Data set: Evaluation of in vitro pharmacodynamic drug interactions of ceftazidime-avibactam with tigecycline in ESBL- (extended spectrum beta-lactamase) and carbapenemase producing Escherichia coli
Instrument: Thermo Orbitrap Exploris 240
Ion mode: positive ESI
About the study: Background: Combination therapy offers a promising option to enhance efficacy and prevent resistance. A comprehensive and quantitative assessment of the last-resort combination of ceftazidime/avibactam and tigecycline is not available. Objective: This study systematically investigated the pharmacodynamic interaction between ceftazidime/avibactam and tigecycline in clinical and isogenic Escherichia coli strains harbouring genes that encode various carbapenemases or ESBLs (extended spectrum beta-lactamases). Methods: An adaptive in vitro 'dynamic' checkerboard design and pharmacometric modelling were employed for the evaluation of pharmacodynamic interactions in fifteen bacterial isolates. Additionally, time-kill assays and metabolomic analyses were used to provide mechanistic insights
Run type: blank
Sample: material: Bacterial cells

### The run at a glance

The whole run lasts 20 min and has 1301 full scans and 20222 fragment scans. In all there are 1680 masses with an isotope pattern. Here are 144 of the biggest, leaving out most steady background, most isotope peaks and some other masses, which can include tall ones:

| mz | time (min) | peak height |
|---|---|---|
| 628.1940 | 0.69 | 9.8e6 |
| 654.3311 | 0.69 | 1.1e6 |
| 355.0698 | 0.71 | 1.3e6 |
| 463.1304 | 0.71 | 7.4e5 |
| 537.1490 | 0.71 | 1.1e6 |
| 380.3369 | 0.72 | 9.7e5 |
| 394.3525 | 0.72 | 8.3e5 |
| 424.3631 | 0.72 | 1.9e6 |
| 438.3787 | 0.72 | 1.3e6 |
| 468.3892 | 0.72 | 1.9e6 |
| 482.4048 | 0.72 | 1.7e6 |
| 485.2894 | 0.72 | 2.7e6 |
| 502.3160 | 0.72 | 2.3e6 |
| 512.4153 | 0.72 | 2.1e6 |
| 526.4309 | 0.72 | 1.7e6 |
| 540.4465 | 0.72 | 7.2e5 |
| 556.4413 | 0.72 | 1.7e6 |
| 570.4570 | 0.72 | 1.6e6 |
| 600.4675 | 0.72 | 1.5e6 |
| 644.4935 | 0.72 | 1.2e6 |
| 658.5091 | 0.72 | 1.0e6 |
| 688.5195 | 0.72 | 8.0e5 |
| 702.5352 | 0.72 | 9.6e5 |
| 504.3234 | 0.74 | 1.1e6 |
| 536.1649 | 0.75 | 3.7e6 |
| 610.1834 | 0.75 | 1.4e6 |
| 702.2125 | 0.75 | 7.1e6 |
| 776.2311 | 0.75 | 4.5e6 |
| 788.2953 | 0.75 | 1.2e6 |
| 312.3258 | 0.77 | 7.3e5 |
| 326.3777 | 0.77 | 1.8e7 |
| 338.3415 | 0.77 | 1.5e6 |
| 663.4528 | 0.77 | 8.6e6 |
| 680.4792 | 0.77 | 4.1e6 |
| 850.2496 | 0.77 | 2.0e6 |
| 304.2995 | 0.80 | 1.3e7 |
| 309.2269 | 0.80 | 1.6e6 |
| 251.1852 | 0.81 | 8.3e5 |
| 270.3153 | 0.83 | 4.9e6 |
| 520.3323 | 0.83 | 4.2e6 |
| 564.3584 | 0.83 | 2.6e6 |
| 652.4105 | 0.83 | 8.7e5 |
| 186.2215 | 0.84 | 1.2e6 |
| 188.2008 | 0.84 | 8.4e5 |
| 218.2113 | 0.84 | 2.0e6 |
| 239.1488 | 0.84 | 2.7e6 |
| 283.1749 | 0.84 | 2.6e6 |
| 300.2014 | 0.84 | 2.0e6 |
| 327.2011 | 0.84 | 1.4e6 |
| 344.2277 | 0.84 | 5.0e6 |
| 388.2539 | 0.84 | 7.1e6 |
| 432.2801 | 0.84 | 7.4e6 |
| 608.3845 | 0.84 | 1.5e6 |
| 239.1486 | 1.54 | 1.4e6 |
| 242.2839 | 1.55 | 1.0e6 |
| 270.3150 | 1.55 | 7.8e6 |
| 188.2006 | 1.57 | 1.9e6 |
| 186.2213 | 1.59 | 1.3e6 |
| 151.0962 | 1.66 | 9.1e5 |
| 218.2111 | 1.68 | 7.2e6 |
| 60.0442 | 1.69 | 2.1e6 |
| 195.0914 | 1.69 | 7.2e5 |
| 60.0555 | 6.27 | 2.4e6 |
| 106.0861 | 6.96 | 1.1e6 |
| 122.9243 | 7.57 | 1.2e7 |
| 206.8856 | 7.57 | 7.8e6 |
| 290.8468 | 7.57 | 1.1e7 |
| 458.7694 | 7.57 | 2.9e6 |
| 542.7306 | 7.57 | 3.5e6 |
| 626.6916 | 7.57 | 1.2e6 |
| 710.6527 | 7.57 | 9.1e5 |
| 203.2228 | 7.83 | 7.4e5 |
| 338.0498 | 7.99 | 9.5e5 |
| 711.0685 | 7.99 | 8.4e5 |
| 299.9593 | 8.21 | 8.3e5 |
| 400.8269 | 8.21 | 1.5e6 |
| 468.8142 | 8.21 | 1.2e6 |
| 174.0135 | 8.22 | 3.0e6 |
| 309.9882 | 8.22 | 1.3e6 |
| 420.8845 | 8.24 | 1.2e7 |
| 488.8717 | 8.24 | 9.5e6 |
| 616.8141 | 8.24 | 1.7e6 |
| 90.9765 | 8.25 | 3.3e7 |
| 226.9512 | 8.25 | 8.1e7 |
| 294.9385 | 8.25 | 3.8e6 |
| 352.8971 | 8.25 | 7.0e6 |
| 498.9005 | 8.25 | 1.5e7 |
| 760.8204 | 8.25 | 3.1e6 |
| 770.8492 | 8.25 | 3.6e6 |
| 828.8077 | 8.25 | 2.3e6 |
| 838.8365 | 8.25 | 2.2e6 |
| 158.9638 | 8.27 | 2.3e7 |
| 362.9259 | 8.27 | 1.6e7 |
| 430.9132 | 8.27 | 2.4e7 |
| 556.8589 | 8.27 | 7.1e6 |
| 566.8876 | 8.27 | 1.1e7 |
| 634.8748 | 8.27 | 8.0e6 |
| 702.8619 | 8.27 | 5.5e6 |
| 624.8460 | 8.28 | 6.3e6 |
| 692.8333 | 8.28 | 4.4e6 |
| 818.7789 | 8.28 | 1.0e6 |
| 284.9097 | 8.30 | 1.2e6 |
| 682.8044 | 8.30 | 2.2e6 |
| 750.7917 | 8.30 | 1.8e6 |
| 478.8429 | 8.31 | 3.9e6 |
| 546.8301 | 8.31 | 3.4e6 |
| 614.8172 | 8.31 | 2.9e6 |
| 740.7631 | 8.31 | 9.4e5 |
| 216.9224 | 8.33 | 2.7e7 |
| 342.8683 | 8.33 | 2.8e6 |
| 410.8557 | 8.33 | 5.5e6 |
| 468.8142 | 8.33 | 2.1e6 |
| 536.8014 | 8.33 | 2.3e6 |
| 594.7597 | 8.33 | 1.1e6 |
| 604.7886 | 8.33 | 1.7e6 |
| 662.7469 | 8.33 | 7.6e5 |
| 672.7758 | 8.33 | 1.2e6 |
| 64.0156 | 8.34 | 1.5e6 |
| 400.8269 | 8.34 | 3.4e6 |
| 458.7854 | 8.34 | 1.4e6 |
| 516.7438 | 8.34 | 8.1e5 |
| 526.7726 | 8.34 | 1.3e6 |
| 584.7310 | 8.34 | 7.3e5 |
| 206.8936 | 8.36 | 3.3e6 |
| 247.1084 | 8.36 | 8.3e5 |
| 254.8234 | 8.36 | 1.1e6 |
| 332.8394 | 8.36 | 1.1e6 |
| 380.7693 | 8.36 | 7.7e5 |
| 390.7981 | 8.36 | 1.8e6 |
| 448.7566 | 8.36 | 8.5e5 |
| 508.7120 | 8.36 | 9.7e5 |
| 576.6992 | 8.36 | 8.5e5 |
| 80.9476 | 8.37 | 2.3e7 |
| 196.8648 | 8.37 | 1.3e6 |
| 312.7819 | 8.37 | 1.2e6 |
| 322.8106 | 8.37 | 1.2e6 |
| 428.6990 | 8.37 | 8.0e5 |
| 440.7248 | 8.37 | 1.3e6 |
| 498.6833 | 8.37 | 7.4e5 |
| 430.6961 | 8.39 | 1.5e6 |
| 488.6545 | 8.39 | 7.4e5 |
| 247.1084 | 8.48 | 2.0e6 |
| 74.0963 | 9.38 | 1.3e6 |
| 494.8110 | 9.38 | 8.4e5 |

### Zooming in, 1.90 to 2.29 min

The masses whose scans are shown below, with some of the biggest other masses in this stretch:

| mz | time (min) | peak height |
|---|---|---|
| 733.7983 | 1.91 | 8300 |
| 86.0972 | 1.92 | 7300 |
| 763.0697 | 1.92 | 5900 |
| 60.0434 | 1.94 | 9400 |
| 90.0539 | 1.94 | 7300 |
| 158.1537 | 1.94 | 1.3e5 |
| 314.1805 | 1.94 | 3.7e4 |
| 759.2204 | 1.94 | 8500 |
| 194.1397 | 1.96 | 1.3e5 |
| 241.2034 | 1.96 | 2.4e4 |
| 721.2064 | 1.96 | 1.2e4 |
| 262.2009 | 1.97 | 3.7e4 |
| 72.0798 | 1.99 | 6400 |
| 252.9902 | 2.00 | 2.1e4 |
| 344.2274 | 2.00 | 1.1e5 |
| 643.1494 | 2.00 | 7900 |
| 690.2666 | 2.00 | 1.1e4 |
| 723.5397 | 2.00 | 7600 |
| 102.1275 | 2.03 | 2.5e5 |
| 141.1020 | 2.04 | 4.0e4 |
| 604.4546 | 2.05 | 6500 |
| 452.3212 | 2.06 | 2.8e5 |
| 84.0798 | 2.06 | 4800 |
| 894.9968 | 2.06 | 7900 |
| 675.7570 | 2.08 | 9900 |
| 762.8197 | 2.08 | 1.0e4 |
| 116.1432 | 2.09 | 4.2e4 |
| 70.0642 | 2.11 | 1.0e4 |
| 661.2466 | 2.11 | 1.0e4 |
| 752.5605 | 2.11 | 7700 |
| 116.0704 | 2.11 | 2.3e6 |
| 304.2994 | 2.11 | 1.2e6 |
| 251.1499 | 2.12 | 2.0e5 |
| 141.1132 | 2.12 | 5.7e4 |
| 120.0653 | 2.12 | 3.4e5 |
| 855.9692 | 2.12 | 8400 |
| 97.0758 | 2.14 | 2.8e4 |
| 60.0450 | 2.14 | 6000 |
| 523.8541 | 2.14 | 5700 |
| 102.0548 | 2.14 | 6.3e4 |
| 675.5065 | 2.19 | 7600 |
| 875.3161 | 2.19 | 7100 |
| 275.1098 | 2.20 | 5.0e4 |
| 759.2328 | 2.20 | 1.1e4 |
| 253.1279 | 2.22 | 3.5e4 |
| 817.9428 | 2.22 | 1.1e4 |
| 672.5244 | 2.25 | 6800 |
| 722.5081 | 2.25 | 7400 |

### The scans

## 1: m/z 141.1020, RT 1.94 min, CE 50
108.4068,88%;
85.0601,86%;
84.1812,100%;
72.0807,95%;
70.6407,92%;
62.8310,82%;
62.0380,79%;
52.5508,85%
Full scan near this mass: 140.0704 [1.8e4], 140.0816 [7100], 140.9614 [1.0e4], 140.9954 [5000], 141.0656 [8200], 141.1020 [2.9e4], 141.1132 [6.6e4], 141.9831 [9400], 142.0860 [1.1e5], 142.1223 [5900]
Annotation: Composition C7H13N2O+; not identified further. Much of the strong signal is not assigned to this ion. The spectrum may be mixed.

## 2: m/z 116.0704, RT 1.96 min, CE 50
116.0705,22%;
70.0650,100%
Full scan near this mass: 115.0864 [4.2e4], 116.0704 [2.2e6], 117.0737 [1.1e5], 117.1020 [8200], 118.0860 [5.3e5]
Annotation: [M+H]+ of C5H9NO2; a weak lead is Proline, O=C(O)C1CCCN1 or something close to it. (p = 0.66). Class: Carboxylic acids and derivatives.
Peaks:
m/z 70.0650 C4H8N+ (CH2O2 lost)
m/z 116.0705 C5H10NO2+ precursor
Possible structures for C5H9NO2 [M+H]+ (probability):
Proline, O=C(O)C1CCCN1 0.45
not listed 0.55

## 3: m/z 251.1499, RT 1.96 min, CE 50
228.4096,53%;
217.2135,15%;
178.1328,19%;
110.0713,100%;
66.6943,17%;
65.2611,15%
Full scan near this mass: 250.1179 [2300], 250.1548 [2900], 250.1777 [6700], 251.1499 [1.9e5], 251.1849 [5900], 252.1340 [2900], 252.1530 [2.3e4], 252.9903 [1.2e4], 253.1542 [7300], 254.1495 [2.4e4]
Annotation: Best ion formula, uncertain: C12H19N4O2+.

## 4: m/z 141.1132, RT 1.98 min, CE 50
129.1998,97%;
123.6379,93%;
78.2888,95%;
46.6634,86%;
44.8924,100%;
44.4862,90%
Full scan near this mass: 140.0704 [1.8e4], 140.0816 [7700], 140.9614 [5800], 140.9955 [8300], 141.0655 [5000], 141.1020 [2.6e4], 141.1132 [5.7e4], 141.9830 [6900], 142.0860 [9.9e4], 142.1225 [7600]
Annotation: Composition C6H13N4+; not identified further. This scan alone may not settle the call. Much of the strong signal is not assigned to this ion.

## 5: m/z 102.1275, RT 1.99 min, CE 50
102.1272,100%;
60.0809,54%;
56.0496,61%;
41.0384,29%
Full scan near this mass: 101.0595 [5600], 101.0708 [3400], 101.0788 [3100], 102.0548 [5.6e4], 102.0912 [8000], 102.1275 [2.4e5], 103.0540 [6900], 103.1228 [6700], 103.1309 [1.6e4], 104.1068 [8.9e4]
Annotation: Composition C6H16N+; not identified further. (p = 1.00). Class: Organonitrogen compounds.
Peaks:
m/z 41.0384 C3H5+
m/z 60.0809 C3H10N+ (C3H6 lost)
m/z 102.1272 C6H16N+ precursor

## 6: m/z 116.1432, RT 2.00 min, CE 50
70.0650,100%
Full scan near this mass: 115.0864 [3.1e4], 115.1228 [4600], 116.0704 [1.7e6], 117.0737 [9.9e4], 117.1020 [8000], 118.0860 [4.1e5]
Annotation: Best ion formula, uncertain: C7H18N+. Much of the strong signal is not assigned to this ion. The spectrum may be mixed.

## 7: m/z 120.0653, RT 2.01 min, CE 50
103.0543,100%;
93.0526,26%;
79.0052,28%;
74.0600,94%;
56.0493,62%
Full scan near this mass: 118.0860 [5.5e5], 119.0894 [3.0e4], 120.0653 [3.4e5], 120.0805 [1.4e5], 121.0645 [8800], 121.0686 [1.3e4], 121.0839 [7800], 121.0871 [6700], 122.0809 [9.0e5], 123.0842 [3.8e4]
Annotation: Ion C4H10NO3+, likely [M+H]+ of C4H9NO3; structure open. (p = 0.97).
Peaks:
m/z 56.0493 C3H6N+ (CH2O2 + H2O lost)
m/z 74.0600 C3H8NO+ (CH2O2 lost)
Possible structures for C4H9NO3 [M+H]+ (probability):
threonine, CC(O)C(N)C(=O)O 0.32
Homoserine, NC(CCO)C(=O)O 0.06
not listed 0.62

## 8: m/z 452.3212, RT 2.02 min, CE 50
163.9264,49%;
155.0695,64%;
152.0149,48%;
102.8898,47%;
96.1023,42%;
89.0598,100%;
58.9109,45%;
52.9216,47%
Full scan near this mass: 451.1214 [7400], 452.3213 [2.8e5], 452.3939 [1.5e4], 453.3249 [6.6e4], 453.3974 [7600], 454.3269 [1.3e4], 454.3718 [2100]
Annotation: Composition C22H46NO8+; not identified further. This scan alone may not settle the call.

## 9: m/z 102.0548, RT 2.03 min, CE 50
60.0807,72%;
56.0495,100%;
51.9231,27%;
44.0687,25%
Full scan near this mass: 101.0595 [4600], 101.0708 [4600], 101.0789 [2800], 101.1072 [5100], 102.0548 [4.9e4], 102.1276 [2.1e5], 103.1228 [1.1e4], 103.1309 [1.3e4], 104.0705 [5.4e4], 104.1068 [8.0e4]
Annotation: Ion C4H8NO2+, likely [M+H]+ of C4H7NO2; structure open. The spectrum may be mixed.

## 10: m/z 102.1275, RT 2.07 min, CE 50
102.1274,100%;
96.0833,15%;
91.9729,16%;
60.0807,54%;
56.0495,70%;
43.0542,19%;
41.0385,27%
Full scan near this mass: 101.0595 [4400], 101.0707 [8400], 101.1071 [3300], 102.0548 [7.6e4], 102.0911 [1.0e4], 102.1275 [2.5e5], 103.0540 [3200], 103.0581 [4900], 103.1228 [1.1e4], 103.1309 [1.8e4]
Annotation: Composition C6H16N+; not identified further.

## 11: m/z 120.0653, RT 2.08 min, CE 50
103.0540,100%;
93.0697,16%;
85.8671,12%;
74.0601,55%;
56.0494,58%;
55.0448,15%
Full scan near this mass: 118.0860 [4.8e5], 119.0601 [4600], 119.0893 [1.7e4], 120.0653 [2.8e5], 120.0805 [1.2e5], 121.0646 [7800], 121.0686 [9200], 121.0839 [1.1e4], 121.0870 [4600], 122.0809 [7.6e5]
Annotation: Composition C4H10NO3+; not identified further.

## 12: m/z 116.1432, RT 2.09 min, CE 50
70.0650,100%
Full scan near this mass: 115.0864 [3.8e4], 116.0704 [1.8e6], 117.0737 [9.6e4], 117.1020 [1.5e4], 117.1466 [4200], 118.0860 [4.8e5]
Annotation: Best ion formula, uncertain: C7H18N+. Much of the strong signal is not assigned to this ion. The spectrum may be mixed.

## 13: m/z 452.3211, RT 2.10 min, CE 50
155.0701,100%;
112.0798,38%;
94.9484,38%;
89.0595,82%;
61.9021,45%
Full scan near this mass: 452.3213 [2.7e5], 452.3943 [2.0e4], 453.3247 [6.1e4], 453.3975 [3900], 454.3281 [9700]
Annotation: [M+NH4]+ of C22H42O8, probably Bis[2-(2-butoxyethoxy)ethyl] hexandioate, CCCCOCCOCCOC(=O)CCCCC(=O)OCCOCCOCCCC. This scan alone may not settle the call. (p = 0.75).
Peaks:
m/z 89.0595 C4H9O2+
m/z 155.0701 C8H11O3+
Possible structures for C22H42O8 [M+NH4]+ (probability):
Bis[2-(2-butoxyethoxy)ethyl] hexandioate, CCCCOCCOCCOC(=O)CCCCC(=O)OCCOCCOCCCC 0.75
not listed 0.25

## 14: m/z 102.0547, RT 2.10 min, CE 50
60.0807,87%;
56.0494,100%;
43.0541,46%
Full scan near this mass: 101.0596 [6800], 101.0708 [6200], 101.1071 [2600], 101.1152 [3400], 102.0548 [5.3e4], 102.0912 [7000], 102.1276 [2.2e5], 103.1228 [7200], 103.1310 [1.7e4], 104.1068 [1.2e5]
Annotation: Ion C4H8NO2+, likely [M+H]+ of C4H7NO2; structure open. (p = 0.75) The spectrum may be mixed.
Peaks:
m/z 43.0541 C3H7+ (CHNO2 lost)
m/z 56.0494 C3H6N+ (CH2O2 lost)

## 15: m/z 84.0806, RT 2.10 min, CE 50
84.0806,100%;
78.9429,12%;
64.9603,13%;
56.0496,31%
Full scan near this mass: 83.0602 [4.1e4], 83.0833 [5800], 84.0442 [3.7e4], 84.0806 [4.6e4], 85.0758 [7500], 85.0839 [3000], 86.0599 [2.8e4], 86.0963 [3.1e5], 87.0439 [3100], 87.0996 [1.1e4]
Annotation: Composition C5H10N+; not identified further. Possibly formed in the source. (p = 1.00).
Peaks:
m/z 56.0496 C3H6N+ (C2H4 lost)
m/z 84.0806 C5H10N+ precursor

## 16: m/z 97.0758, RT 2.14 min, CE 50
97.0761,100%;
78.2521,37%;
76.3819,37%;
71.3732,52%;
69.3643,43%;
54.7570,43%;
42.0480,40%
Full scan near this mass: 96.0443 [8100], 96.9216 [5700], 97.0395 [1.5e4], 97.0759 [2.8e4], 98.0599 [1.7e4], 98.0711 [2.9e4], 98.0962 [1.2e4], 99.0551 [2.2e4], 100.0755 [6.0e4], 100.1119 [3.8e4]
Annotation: Composition C5H9N2+; not identified further. This scan alone may not settle the call. Much of the strong signal is not assigned to this ion.

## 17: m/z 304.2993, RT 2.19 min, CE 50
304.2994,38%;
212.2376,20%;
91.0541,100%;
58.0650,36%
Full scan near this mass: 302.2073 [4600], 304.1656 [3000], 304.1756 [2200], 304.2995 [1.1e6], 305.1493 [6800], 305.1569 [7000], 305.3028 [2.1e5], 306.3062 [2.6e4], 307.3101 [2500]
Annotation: Composition C21H38N+; not identified further. (p = 1.00). Class: Benzene and substituted derivatives.
Peaks:
m/z 58.0650 C3H8N+
m/z 91.0541 C7H7+
m/z 212.2376 C14H30N+ (C7H8 lost)
m/z 304.2994 C21H38N+ precursor

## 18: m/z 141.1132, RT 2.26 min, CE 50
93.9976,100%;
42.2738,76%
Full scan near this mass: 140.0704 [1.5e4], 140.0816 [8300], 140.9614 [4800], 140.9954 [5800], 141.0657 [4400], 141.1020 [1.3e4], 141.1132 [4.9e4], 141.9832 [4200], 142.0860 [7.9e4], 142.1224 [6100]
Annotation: Composition C6H13N4+; not identified further. This scan alone may not settle the call. Much of the strong signal is not assigned to this ion.

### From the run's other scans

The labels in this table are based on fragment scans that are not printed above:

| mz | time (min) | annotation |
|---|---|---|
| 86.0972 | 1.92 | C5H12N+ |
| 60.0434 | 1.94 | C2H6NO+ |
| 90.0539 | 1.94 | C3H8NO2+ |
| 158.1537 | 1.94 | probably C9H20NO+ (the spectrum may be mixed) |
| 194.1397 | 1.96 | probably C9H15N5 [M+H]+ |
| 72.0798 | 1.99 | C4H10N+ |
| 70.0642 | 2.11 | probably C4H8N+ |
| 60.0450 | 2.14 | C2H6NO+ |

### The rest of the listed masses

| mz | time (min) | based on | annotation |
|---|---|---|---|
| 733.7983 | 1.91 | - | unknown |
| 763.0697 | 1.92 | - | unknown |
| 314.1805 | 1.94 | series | likely a PEG-type polymer or detergent, one of a series with steps of C2H4O |
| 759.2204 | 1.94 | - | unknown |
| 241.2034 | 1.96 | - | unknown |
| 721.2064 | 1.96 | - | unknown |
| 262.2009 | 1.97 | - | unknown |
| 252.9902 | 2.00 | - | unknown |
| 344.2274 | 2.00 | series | likely a PEG-type polymer or detergent, one of a series with steps of C2H4O |
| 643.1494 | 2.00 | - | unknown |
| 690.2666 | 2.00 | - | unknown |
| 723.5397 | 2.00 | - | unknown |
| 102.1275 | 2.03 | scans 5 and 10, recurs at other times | C6H16N+ (perhaps background, or a peak's tail) |
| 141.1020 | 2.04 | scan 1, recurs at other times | probably C7H13N2O+ (the spectrum may be mixed) (perhaps background, or a peak's tail) |
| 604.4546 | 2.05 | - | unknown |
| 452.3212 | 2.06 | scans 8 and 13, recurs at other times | likely Bis[2-(2-butoxyethoxy)ethyl] hexandioate, C22H42O8 [M+NH4]+, usually a lab contaminant (perhaps background, or a peak's tail) |
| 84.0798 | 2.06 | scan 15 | C5H10N+ |
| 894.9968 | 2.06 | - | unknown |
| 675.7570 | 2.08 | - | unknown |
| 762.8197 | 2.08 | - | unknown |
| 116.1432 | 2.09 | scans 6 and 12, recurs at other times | tentatively C7H18N+ (the spectrum may be mixed) (perhaps background, or a peak's tail) |
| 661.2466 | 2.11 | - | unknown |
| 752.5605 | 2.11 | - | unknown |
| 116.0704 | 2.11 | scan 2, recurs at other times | tentatively Proline or an isomer, C5H9NO2 [M+H]+ (perhaps background, or a peak's tail) |
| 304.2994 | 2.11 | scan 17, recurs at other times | C21H38N+ (perhaps background, or a peak's tail) |
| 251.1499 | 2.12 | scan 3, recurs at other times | tentatively C12H19N4O2+ (perhaps background, or a peak's tail) |
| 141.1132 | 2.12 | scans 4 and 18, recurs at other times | probably C6H13N4+ (the spectrum may be mixed) (perhaps background, or a peak's tail) |
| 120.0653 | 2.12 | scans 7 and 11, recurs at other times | probably C4H9NO3 [M+H]+ (perhaps background, or a peak's tail) |
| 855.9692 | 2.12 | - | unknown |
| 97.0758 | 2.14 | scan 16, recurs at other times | probably C5H9N2+ (the spectrum may be mixed) (perhaps background, or a peak's tail) |
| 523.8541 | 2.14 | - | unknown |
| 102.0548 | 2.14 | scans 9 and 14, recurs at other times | probably C4H7NO2 [M+H]+ (the spectrum may be mixed) (perhaps background, or a peak's tail) |
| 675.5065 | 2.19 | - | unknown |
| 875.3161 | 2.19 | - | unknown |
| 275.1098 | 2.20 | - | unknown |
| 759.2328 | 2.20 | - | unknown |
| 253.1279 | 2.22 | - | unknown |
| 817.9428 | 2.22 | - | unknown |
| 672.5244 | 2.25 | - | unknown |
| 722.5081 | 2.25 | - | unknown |